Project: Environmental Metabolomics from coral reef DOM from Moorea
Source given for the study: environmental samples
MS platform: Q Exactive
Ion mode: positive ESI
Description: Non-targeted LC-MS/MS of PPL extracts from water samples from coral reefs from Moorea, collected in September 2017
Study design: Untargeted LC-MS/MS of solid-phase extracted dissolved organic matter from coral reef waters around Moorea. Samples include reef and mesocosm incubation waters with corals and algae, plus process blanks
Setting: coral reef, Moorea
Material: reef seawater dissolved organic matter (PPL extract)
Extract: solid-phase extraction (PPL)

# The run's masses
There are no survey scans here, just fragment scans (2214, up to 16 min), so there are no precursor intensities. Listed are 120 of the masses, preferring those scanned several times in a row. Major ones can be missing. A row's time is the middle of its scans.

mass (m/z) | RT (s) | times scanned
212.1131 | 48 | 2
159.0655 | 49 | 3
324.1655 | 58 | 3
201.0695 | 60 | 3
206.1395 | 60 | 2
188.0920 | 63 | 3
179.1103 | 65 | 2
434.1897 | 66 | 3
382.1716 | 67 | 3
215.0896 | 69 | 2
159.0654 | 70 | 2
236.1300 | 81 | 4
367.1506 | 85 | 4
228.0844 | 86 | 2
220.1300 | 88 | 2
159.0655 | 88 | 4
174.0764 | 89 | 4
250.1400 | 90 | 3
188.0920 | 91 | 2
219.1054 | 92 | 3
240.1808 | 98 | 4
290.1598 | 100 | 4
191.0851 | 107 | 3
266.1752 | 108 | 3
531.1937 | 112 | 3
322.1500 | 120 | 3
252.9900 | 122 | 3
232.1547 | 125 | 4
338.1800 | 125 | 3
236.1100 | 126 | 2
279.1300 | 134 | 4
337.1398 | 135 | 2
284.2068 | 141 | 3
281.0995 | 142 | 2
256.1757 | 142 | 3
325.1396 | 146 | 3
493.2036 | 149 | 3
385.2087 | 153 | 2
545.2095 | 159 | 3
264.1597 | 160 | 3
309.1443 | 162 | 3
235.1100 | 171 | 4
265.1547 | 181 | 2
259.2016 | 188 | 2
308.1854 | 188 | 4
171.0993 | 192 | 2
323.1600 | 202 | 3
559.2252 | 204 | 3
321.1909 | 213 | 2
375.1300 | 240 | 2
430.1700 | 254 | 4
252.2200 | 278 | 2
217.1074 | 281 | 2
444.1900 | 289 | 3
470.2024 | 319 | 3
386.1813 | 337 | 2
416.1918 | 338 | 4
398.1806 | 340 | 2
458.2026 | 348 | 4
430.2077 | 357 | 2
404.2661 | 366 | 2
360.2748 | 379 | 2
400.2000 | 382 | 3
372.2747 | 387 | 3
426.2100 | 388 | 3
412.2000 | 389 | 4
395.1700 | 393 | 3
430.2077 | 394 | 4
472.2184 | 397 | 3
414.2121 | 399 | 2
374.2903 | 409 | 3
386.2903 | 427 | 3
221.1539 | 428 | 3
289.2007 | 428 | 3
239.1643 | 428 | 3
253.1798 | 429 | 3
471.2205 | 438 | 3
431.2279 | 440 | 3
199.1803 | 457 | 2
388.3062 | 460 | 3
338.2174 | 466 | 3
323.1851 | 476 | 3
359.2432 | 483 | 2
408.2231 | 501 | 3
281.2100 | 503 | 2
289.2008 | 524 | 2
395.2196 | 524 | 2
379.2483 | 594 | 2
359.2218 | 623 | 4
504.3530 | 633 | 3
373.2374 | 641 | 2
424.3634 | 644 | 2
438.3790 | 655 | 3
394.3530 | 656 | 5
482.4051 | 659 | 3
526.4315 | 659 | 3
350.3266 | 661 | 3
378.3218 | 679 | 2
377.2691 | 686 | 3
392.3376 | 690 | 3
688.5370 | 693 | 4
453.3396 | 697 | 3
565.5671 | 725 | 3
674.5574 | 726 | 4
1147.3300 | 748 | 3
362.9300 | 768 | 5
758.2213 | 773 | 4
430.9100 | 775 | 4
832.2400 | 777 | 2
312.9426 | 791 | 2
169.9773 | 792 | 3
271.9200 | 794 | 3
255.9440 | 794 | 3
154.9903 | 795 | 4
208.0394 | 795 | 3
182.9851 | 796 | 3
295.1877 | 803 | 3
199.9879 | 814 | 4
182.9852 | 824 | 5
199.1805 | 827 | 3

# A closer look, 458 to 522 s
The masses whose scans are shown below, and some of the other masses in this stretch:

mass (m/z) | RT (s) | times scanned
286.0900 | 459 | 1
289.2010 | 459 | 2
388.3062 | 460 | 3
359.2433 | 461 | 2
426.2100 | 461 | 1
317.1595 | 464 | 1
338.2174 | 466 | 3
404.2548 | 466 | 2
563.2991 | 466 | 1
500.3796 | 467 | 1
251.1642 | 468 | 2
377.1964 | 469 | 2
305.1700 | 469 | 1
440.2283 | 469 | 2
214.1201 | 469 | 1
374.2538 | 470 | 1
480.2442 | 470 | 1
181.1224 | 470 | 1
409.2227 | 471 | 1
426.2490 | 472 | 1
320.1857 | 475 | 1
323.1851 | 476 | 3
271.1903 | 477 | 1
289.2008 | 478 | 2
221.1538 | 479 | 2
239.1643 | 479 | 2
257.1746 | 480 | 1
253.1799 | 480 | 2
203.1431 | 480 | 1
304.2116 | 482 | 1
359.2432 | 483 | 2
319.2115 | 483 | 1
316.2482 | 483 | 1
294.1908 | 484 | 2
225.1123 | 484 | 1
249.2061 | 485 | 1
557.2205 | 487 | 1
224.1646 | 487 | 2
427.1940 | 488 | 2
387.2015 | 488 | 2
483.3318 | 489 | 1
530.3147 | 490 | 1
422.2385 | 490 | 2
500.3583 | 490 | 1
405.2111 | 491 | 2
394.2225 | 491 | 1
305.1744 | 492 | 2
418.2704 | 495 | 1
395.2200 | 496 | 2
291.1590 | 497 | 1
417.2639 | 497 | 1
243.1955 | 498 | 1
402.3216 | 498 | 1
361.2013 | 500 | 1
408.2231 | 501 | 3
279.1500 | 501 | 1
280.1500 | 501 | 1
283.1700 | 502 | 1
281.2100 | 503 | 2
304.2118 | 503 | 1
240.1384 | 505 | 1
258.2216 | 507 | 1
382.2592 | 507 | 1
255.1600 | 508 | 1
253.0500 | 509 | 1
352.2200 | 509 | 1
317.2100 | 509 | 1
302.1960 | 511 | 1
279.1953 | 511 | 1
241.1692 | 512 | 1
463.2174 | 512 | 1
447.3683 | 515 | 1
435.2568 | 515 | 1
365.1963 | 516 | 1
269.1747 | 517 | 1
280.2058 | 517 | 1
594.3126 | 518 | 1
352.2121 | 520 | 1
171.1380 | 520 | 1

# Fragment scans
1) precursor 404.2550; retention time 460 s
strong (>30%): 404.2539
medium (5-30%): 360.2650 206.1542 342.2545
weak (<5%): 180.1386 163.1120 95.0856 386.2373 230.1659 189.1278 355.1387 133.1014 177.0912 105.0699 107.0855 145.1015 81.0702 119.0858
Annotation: Likely formula C22H33N3O4 ([M+H]+, ion C22H34N3O4+).
Annotated peaks: 404.2539 = C22H34N3O4+ precursor; 360.2650 = C21H34N3O2+ loss of CO2; 342.2545 = C21H32N3O+ loss of CH2O3; 230.1659 = C14H20N3+; 206.1542 = C13H20NO+; 189.1278 = C13H17O+; 180.1386 = C11H18NO+; 177.0912 = C11H13O2+; 163.1120 = C11H15O+; 145.1015 = C11H13+; 133.1014 = C10H13+; 119.0858 = C9H11+; 107.0855 = C8H11+; 105.0699 = C8H9+; 95.0856 = C7H11+; 81.0702 = C6H9+

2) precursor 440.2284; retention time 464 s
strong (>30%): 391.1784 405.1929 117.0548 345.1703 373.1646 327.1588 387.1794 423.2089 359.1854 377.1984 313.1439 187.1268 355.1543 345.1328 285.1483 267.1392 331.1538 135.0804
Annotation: Likely formula C22H30O8 ([M+NH4]+, ion C22H34NO8+).
Annotated peaks: 387.1794 = C22H27O6+ loss of 2 H2O + NH3; 373.1646 = C21H25O6+; 359.1854 = C21H27O5+; 355.1543 = C21H23O5+; 345.1703 = C20H25O5+; 345.1328 = C19H21O6+; 331.1538 = C19H23O5+; 327.1588 = C20H23O4+; 313.1439 = C19H21O4+; 135.0804 = C9H11O+; 117.0548 = C5H9O3+

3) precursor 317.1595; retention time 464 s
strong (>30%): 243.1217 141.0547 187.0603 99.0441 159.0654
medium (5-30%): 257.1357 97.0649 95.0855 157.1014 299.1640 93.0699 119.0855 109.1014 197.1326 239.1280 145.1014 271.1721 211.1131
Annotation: Likely formula C15H24O7 ([M+H]+, ion C15H25O7+). This scan alone may not settle the call.
Annotated peaks: 239.1280 = C13H19O4+ loss of C2H6O3; 187.0603 = C8H11O5+; 159.0654 = C7H11O4+; 157.1014 = C12H13+; 145.1014 = C11H13+; 141.0547 = C7H9O3+; 119.0855 = C9H11+; 109.1014 = C8H13+; 99.0441 = C5H7O2+; 97.0649 = C6H9O+; 95.0855 = C7H11+; 93.0699 = C7H9+

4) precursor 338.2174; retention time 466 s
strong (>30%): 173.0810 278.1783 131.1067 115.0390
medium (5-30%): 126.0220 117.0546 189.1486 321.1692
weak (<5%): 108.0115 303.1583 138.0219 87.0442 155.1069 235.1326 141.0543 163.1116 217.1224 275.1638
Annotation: Likely formula C15H28O7 ([M+NH4]+, ion C15H32NO7+).
Annotated peaks: 189.1486 = C10H21O3+; 173.0810 = C8H13O4+; 131.1067 = C7H15O2+; 117.0546 = C5H9O3+; 115.0390 = C5H7O3+

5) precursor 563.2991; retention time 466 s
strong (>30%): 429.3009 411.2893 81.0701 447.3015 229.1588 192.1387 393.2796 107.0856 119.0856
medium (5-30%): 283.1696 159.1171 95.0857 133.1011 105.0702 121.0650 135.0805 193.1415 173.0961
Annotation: Fragments with one fitting formula: 159.1171 C12H15+, 135.0805 C9H11O+, 133.1011 C10H13+, 121.0650 C8H9O+, 119.0856 C9H11+, 107.0856 C8H11+, 105.0702 C8H9+, 95.0857 C7H11+, 81.0701 C6H9+.

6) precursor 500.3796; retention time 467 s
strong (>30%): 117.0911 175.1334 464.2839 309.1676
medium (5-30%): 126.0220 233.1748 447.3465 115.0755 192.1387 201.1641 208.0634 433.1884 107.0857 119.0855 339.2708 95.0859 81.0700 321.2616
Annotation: [M+NH4]+ of C24H50O9; probably PPG (8), CC(O)COC(C)COC(C)COC(C)COC(C)COC(C)COC(C)COC(C)CO or a near isomer. Likely class: Organooxygen compounds.
Annotated peaks: 233.1748 = C12H25O4+; 201.1641 = C15H21+; 192.1387 = C12H18NO+; 175.1334 = C9H19O3+; 119.0855 = C9H11+; 117.0911 = C6H13O2+; 115.0755 = C6H11O2+; 107.0857 = C8H11+; 95.0859 = C7H11+; 81.0700 = C6H9+
Possible structures for C24H50O9 [M+NH4]+ (probability): PPG (8), CC(O)COC(C)COC(C)COC(C)COC(C)COC(C)COC(C)COC(C)CO 0.20; other 0.80

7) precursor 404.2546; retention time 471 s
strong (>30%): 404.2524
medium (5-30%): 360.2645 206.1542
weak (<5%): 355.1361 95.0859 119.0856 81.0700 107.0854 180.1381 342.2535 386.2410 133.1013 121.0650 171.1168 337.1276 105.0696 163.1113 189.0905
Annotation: Likely formula C22H33N3O4 ([M+H]+, ion C22H34N3O4+).
Annotated peaks: 404.2524 = C22H34N3O4+ precursor; 360.2645 = C21H34N3O2+ loss of CO2; 342.2535 = C21H32N3O+ loss of CH2O3; 206.1542 = C13H20NO+; 189.0905 = C12H13O2+; 180.1381 = C11H18NO+; 171.1168 = C13H15+; 163.1113 = C11H15O+; 133.1013 = C10H13+; 121.0650 = C8H9O+; 119.0856 = C9H11+; 107.0854 = C8H11+; 105.0696 = C8H9+; 95.0859 = C7H11+; 81.0700 = C6H9+

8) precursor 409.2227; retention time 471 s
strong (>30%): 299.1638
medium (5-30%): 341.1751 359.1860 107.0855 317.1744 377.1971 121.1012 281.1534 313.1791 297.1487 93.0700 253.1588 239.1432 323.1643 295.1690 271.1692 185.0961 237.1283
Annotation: Likely formula C22H32O7 ([M+H]+, ion C22H33O7+).
Annotated peaks: 377.1971 = C21H29O6+ loss of CH4O; 359.1860 = C21H27O5+; 341.1751 = C21H25O4+; 323.1643 = C21H23O3+; 317.1744 = C19H25O4+ loss of C3H8O3; 313.1791 = C20H25O3+; 299.1638 = C19H23O3+; 297.1487 = C19H21O3+; 295.1690 = C20H23O2+; 281.1534 = C19H21O2+; 271.1692 = C18H23O2+; 185.0961 = C13H13O+; 121.1012 = C9H13+; 107.0855 = C8H11+; 93.0700 = C7H9+

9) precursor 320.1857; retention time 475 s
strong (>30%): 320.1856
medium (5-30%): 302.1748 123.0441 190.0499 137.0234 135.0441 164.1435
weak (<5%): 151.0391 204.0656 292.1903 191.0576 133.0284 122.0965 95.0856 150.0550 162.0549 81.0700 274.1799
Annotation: Likely formula C18H25NO4 ([M+H]+, ion C18H26NO4+).
Annotated peaks: 320.1856 = C18H26NO4+ precursor; 302.1748 = C18H24NO3+ loss of H2O; 292.1903 = C17H26NO3+ loss of CO; 274.1799 = C17H24NO2+ loss of CH2O2; 204.0656 = C11H10NO3+; 190.0499 = C10H8NO3+; 164.1435 = C11H18N+; 162.0549 = C9H8NO2+; 151.0391 = C8H7O3+; 150.0550 = C8H8NO2+; 137.0234 = C7H5O3+; 135.0441 = C8H7O2+; 133.0284 = C8H5O2+; 123.0441 = C7H7O2+; 122.0965 = C8H12N+; 95.0856 = C7H11+; 81.0700 = C6H9+

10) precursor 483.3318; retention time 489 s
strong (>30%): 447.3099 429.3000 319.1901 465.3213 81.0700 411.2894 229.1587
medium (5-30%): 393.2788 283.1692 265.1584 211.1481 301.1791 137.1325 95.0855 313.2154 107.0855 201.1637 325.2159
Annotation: The ion is C27H47O7+. Likely class: Steroids and steroid derivatives.
Annotated peaks: 465.3213 = C27H45O6+ loss of H2O; 447.3099 = C27H43O5+ loss of 2 H2O; 429.3000 = C27H41O4+ loss of 3 H2O; 411.2894 = C27H39O3+; 393.2788 = C27H37O2+; 265.1584 = C19H21O+; 229.1587 = C16H21O+; 211.1481 = C16H19+; 201.1637 = C15H21+; 137.1325 = C10H17+; 107.0855 = C8H11+; 95.0855 = C7H11+; 81.0700 = C6H9+

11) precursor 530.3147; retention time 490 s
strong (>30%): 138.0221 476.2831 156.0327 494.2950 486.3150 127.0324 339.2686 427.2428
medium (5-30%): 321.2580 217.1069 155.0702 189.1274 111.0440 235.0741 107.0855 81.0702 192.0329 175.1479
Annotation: Likely formula C27H47NO7S ([M+H]+, ion C27H48NO7S+). Likely class: Steroids and steroid derivatives.
Annotated peaks: 494.2950 = C27H44NO5S+ loss of 2 H2O; 476.2831 = C27H42NO4S+ loss of 3 H2O; 339.2686 = C24H35O+; 321.2580 = C24H33+; 217.1069 = C10H17O5+; 192.0329 = C6H10NO4S+; 189.1274 = C13H17O+; 175.1479 = C13H19+; 156.0327 = C3H10NO4S+; 155.0702 = C8H11O3+; 138.0221 = C3H8NO3S+; 111.0440 = C6H7O2+; 107.0855 = C8H11+; 81.0702 = C6H9+
Possible structures for C27H47NO7S [M+H]+ (probability): CC(CCC(=O)NC(CO)CS(=O)(=O)O)C1CCC2C3C(O)CC4CC(O)CCC4(C)C3CCC12C (in silico) 0.19; CC(CCC(=O)NC(CO)CS(=O)(=O)O)C1CCC2C3CCC4CC(O)CCC4(C)C3CC(O)C12C 0.12; CC(CCC(=O)N(C)CCS(=O)(=O)O)C1CCC2C3C(O)C(O)C4CC(O)CCC4(C)C3CCC12C 0.04; other 0.65

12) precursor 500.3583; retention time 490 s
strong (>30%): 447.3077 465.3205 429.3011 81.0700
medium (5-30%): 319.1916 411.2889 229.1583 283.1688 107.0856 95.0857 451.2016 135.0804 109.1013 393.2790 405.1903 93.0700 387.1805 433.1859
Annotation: Ion formula probably C27H50NO7+.
Annotated peaks: 465.3205 = C27H45O6+ loss of H2O + NH3; 429.3011 = C27H41O4+; 411.2889 = C27H39O3+; 229.1583 = C16H21O+; 135.0804 = C9H11O+; 109.1013 = C8H13+; 107.0856 = C8H11+; 95.0857 = C7H11+; 93.0700 = C7H9+; 81.0700 = C6H9+

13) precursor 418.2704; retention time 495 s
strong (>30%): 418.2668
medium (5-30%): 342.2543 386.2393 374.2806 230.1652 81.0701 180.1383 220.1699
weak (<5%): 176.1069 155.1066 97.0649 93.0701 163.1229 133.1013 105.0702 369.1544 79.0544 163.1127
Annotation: Mass differences fit CO2 to 374.2806. Fragments with one fitting formula: 163.1229 C10H15N2+, 155.1066 C9H15O2+, 133.1013 C10H13+, 105.0702 C8H9+, 97.0649 C6H9O+, 93.0701 C7H9+, 81.0701 C6H9+, 79.0544 C6H7+.

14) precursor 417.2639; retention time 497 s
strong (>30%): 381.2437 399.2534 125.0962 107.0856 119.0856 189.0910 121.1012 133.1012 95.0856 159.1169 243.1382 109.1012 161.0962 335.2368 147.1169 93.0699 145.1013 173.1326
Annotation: Level 3: related to the [M+H-H2O]+ ion of Gitoxigenin, CC12CCC(O)CC1CCC1C2CCC2(C)C(C3=CC(=O)OC3)C(O)CC12O, with +C2H4O (+44.0262 Da). Ion formula C25H37O5+. Treat the relationship as a lead only.
Annotated peaks: 399.2534 = C25H35O4+ loss of H2O; 381.2437 = C25H33O3+ loss of 2 H2O; 335.2368 = C24H31O+; 173.1326 = C13H17+; 161.0962 = C11H13O+; 159.1169 = C12H15+; 147.1169 = C11H15+; 145.1013 = C11H13+; 133.1012 = C10H13+; 125.0962 = C8H13O+; 121.1012 = C9H13+; 119.0856 = C9H11+; 109.1012 = C8H13+; 107.0856 = C8H11+; 95.0856 = C7H11+; 93.0699 = C7H9+

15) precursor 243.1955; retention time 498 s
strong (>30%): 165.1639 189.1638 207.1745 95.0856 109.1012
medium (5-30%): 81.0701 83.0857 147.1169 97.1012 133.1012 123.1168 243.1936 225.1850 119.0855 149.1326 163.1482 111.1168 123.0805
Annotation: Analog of 3-hydroxylauric acid (CCCCCCCCCC(O)CC(=O)O); mass difference +26.0157, +C2H2. So [M+H]+ of C14H26O3. Probably C2H2 more (two carbons and a double bond); the site is not known. The formula is firmer than the structure.
Annotated peaks: 243.1936 = C14H27O3+ precursor; 225.1850 = C14H25O2+ loss of H2O; 207.1745 = C14H23O+ loss of 2 H2O; 189.1638 = C14H21+ loss of 3 H2O; 165.1639 = C12H21+ loss of C2H6O3; 163.1482 = C12H19+; 149.1326 = C11H17+; 147.1169 = C11H15+; 133.1012 = C10H13+; 123.1168 = C9H15+; 123.0805 = C8H11O+; 119.0855 = C9H11+; 111.1168 = C8H15+; 109.1012 = C8H13+; 97.1012 = C7H13+; 95.0856 = C7H11+; 83.0857 = C6H11+; 81.0701 = C6H9+

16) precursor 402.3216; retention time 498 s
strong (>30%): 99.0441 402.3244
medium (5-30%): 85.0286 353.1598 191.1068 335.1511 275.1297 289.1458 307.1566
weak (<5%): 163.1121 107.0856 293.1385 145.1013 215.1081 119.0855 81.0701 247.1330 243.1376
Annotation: The ion is C22H44NO5+.
Annotated peaks: 402.3244 = C22H44NO5+ precursor; 191.1068 = C12H15O2+; 163.1121 = C11H15O+; 145.1013 = C11H13+; 119.0855 = C9H11+; 107.0856 = C8H11+; 99.0441 = C5H7O2+; 85.0286 = C4H5O2+; 81.0701 = C6H9+

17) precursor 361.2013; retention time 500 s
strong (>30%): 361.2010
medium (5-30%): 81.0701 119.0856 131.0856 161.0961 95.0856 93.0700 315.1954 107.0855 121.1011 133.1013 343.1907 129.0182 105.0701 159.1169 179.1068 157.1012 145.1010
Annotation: The ion is C21H29O5+.
Annotated peaks: 361.2010 = C21H29O5+ precursor; 343.1907 = C21H27O4+ loss of H2O; 315.1954 = C20H27O3+ loss of CH2O2; 179.1068 = C11H15O2+; 161.0961 = C11H13O+; 159.1169 = C12H15+; 157.1012 = C12H13+; 145.1010 = C11H13+; 133.1013 = C10H13+; 131.0856 = C10H11+; 129.0182 = C5H5O4+; 121.1011 = C9H13+; 119.0856 = C9H11+; 107.0855 = C8H11+; 105.0701 = C8H9+; 95.0856 = C7H11+; 93.0700 = C7H9+; 81.0701 = C6H9+

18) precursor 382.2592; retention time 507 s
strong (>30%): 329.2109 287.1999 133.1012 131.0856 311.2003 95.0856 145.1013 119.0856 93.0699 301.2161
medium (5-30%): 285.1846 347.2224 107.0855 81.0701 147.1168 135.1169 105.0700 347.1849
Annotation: Likely formula C21H32O5 ([M+NH4]+, ion C21H36NO5+).
Annotated peaks: 347.2224 = C21H31O4+ loss of H2O + NH3; 329.2109 = C21H29O3+ loss of 2 H2O + NH3; 311.2003 = C21H27O2+; 301.2161 = C20H29O2+; 287.1999 = C19H27O2+; 285.1846 = C19H25O2+; 147.1168 = C11H15+; 145.1013 = C11H13+; 135.1169 = C10H15+; 133.1012 = C10H13+; 131.0856 = C10H11+; 119.0856 = C9H11+; 107.0855 = C8H11+; 105.0700 = C8H9+; 95.0856 = C7H11+; 93.0699 = C7H9+; 81.0701 = C6H9+

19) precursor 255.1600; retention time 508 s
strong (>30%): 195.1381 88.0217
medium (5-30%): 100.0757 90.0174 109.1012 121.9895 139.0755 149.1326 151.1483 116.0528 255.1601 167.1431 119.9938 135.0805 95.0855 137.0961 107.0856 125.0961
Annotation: Likely formula C14H22O4 ([M+H]+, ion C14H23O4+). This scan alone may not settle the call.
Annotated peaks: 255.1601 = C14H23O4+ precursor; 195.1381 = C12H19O2+ loss of C2H4O2; 167.1431 = C11H19O+ loss of C3H4O3; 151.1483 = C11H19+; 149.1326 = C11H17+; 139.0755 = C8H11O2+; 137.0961 = C9H13O+; 135.0805 = C9H11O+; 125.0961 = C8H13O+; 109.1012 = C8H13+; 107.0856 = C8H11+; 95.0855 = C7H11+

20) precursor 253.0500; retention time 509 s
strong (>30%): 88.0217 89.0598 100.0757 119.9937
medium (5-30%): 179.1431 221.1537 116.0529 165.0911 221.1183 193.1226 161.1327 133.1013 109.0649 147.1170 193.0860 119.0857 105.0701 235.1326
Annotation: Likely formula C8H16N2OS3 ([M+H]+, ion C8H17N2OS3+). This scan alone may not settle the call.
Annotated peaks: 119.9937 = C3H6NS2+; 116.0529 = C5H10NS+; 109.0649 = C7H9O+; 105.0701 = C8H9+; 100.0757 = C5H10NO+; 88.0217 = C3H6NS+
Possible structures for C8H16N2OS3 [M+H]+ (probability): CCN(CC)C(=S)SSC(=O)N(C)C (in silico) 0.06; CCN(CC)C(=O)SSC(=S)N(C)C (in silico) 0.06; other 0.88

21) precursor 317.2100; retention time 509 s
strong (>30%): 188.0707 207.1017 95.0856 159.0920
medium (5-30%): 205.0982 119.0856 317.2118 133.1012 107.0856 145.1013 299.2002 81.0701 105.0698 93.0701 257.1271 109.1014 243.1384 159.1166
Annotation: Mass differences fit H2O to 299.2002. Fragments with one fitting formula: 159.1166 C12H15+, 145.1013 C11H13+, 133.1012 C10H13+, 119.0856 C9H11+, 109.1014 C8H13+, 107.0856 C8H11+, 105.0698 C8H9+, 95.0856 C7H11+, 93.0701 C7H9+, 81.0701 C6H9+.

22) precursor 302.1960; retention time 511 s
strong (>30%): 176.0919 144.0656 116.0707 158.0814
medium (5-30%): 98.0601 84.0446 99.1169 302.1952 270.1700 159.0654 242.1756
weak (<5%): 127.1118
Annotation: [M+H]+ of C15H27NO5: Glu-C10:0, CCCCCCCCCC(=O)NC(CCC(=O)O)C(=O)O, or an isomer much like it. Likely class: Carboxylic acids and derivatives.
Annotated peaks: 302.1952 = C15H28NO5+ precursor; 270.1700 = C14H24NO4+ loss of CH4O; 242.1756 = C13H24NO3+ loss of C2H4O2; 176.0919 = C7H14NO4+; 159.0654 = C7H11O4+; 158.0814 = C7H12NO3+; 144.0656 = C6H10NO3+; 116.0707 = C5H10NO2+; 99.1169 = C7H15+; 98.0601 = C5H8NO+; 84.0446 = C4H6NO+

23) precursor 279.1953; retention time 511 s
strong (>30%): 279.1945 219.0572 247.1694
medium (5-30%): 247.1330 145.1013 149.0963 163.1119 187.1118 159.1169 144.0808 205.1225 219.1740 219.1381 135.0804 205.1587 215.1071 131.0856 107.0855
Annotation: The ion is C17H27O3+.
Annotated peaks: 279.1945 = C17H27O3+ precursor; 247.1694 = C16H23O2+ loss of CH4O; 219.1740 = C15H23O+ loss of C2H4O2; 219.1381 = C14H19O2+ loss of C3H8O; 205.1587 = C14H21O+ loss of C3H6O2; 205.1225 = C13H17O2+ loss of C4H10O; 163.1119 = C11H15O+; 159.1169 = C12H15+; 149.0963 = C10H13O+; 145.1013 = C11H13+; 135.0804 = C9H11O+; 131.0856 = C10H11+; 107.0855 = C8H11+

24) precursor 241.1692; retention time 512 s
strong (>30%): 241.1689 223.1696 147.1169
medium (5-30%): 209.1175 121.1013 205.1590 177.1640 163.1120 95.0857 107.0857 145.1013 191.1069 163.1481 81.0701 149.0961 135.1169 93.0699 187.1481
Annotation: Fragments with one fitting formula: 163.1481 C12H19+, 147.1169 C11H15+, 145.1013 C11H13+, 135.1169 C10H15+, 121.1013 C9H13+, 107.0857 C8H11+, 95.0857 C7H11+, 93.0699 C7H9+, 81.0701 C6H9+.

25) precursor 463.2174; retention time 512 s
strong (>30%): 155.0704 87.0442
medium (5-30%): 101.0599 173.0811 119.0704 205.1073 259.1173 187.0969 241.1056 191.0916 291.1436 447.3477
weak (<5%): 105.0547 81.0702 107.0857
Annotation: Likely formula C21H34O11 ([M+H]+, ion C21H35O11+). Likely class: Carboxylic acids and derivatives.
Annotated peaks: 291.1436 = C13H23O7+; 259.1173 = C12H19O6+; 205.1073 = C9H17O5+; 191.0916 = C8H15O5+; 187.0969 = C9H15O4+; 173.0811 = C8H13O4+; 155.0704 = C8H11O3+; 119.0704 = C5H11O3+; 101.0599 = C5H9O2+; 87.0442 = C4H7O2+

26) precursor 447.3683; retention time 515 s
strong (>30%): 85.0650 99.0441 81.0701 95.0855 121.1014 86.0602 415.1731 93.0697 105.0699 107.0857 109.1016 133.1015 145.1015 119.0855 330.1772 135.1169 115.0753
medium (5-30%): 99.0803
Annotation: Fragments with one fitting formula: 145.1015 C11H13+, 135.1169 C10H15+, 133.1015 C10H13+, 121.1014 C9H13+, 119.0855 C9H11+, 115.0753 C6H11O2+, 109.1016 C8H13+, 107.0857 C8H11+, 105.0699 C8H9+, 99.0803 C6H11O+, 99.0441 C5H7O2+, 95.0855 C7H11+, 93.0697 C7H9+, 86.0602 C4H8NO+, 85.0650 C5H9O+, 81.0701 C6H9+.

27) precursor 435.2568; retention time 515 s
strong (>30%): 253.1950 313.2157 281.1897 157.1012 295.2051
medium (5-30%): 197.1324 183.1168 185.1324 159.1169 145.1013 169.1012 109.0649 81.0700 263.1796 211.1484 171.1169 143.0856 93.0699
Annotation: Ion formula probably C25H39O4S+.
Annotated peaks: 313.2157 = C21H29O2+; 295.2051 = C21H27O+; 281.1897 = C20H25O+; 253.1950 = C19H25+; 211.1484 = C16H19+; 197.1324 = C15H17+; 185.1324 = C14H17+; 183.1168 = C14H15+; 171.1169 = C13H15+; 169.1012 = C13H13+; 159.1169 = C12H15+; 157.1012 = C12H13+; 145.1013 = C11H13+; 143.0856 = C11H11+; 109.0649 = C7H9O+; 93.0699 = C7H9+; 81.0700 = C6H9+

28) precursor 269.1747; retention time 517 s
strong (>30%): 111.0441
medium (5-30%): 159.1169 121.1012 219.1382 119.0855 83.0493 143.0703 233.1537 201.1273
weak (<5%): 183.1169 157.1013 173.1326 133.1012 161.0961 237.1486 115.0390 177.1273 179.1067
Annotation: Likely formula C15H24O4 ([M+H]+, ion C15H25O4+).
Annotated peaks: 233.1537 = C15H21O2+ loss of 2 H2O; 219.1382 = C14H19O2+; 201.1273 = C14H17O+; 183.1169 = C14H15+; 173.1326 = C13H17+; 159.1169 = C12H15+; 157.1013 = C12H13+; 143.0703 = C7H11O3+; 133.1012 = C10H13+; 121.1012 = C9H13+; 119.0855 = C9H11+; 111.0441 = C6H7O2+; 83.0493 = C5H7O+

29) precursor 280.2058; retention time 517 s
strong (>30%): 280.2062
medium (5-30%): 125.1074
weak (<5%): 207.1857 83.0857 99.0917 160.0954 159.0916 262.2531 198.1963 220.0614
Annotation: The ion is C20H26N+. This scan alone may not settle the call.

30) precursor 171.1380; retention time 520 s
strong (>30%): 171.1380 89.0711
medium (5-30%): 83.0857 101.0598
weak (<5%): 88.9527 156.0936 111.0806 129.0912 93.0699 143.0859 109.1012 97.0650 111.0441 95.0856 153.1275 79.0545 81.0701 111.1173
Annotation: Likely formula C10H18O2 ([M+H]+, ion C10H19O2+).

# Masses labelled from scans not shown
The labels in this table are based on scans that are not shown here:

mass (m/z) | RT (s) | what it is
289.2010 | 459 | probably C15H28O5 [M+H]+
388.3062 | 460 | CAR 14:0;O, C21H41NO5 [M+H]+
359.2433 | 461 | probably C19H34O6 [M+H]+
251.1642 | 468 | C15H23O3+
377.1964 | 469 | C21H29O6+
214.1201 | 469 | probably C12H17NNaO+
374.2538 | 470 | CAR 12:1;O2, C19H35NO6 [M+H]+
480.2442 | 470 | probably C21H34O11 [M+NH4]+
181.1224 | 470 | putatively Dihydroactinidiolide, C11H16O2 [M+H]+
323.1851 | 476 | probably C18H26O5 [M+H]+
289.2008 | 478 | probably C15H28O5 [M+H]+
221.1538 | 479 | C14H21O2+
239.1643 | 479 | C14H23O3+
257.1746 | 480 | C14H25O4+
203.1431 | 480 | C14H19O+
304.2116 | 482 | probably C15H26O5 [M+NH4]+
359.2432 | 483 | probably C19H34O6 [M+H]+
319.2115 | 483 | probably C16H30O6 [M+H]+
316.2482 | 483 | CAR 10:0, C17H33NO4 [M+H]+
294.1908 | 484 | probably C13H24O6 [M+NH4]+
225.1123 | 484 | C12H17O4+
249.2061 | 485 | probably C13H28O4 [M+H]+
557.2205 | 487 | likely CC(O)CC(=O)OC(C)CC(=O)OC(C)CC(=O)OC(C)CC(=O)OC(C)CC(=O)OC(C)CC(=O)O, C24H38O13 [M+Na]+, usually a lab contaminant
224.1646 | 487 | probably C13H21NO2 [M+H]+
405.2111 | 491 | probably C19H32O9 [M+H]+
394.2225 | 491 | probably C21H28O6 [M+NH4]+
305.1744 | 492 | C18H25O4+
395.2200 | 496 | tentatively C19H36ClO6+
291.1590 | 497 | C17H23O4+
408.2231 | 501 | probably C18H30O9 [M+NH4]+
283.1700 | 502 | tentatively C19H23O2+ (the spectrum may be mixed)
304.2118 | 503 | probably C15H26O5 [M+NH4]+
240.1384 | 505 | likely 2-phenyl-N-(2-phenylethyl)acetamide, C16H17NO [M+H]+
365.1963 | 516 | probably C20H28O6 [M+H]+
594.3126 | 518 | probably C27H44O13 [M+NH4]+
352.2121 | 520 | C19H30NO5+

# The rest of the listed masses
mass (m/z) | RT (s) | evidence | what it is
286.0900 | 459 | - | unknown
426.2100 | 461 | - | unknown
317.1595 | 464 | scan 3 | probably C15H24O7 [M+H]+
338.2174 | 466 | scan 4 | probably C15H28O7 [M+NH4]+
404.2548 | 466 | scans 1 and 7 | probably C22H33N3O4 [M+H]+
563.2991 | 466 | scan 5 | unknown
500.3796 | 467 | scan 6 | likely PPG (8) or an isomer, C24H50O9 [M+NH4]+, usually a lab contaminant
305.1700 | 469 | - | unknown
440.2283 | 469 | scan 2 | probably C22H30O8 [M+NH4]+
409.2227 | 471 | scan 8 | probably C22H32O7 [M+H]+
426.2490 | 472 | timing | probably [M+NH4]+ of the molecule that gives 409.2227 (C22H32O7)
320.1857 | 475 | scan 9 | probably C18H25NO4 [M+H]+
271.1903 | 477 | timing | probably [M+H-H2O]+ of the molecule that gives 289.2008 (C15H28O5)
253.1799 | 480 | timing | probably [M+H-2H2O]+ of the molecule that gives 289.2008 (C15H28O5)
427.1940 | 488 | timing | probably [M+Na]+ of the molecule that gives 405.2111 (C19H32O9)
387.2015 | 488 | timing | probably [M+H-H2O]+ of the molecule that gives 405.2111 (C19H32O9)
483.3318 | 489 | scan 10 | C27H47O7+
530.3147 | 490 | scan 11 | probably C27H47NO7S [M+H]+
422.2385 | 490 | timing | probably [M+NH4]+ of the molecule that gives 405.2111 (C19H32O9)
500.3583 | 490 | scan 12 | tentatively C27H50NO7+
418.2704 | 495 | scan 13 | unknown
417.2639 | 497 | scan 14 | C25H37O5+
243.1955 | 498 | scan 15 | probably C14H26O3 [M+H]+
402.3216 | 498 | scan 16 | C22H44NO5+
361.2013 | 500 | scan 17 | C21H29O5+
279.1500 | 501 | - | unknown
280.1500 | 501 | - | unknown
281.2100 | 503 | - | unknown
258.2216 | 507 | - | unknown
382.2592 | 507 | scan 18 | probably C21H32O5 [M+NH4]+
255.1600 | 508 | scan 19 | probably C14H22O4 [M+H]+
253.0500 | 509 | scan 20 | probably C8H16N2OS3 [M+H]+
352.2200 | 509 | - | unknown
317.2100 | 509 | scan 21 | unknown
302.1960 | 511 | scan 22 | Glu-C10:0 or an isomer, C15H27NO5 [M+H]+
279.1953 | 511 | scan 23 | C17H27O3+
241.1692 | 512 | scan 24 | unknown
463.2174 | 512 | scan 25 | probably C21H34O11 [M+H]+
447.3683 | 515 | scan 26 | unknown
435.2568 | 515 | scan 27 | tentatively C25H39O4S+
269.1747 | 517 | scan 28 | probably C15H24O4 [M+H]+
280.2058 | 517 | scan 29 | probably C20H26N+
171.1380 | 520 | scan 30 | probably C10H18O2 [M+H]+

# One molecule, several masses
- At 471 s, 2 masses probably come from one molecule, C22H32O7: 409.2227 [M+H]+ and 426.2490 [M+NH4]+.
- At 478 s, 3 masses probably come from one molecule, C15H28O5: 289.2008 [M+H]+, 271.1903 [M+H-H2O]+ and 253.1799 [M+H-2H2O]+.
- At 491 s, 4 masses probably come from one molecule, C19H32O9: 405.2111 [M+H]+, 427.1940 [M+Na]+, 422.2385 [M+NH4]+ and 387.2015 [M+H-H2O]+.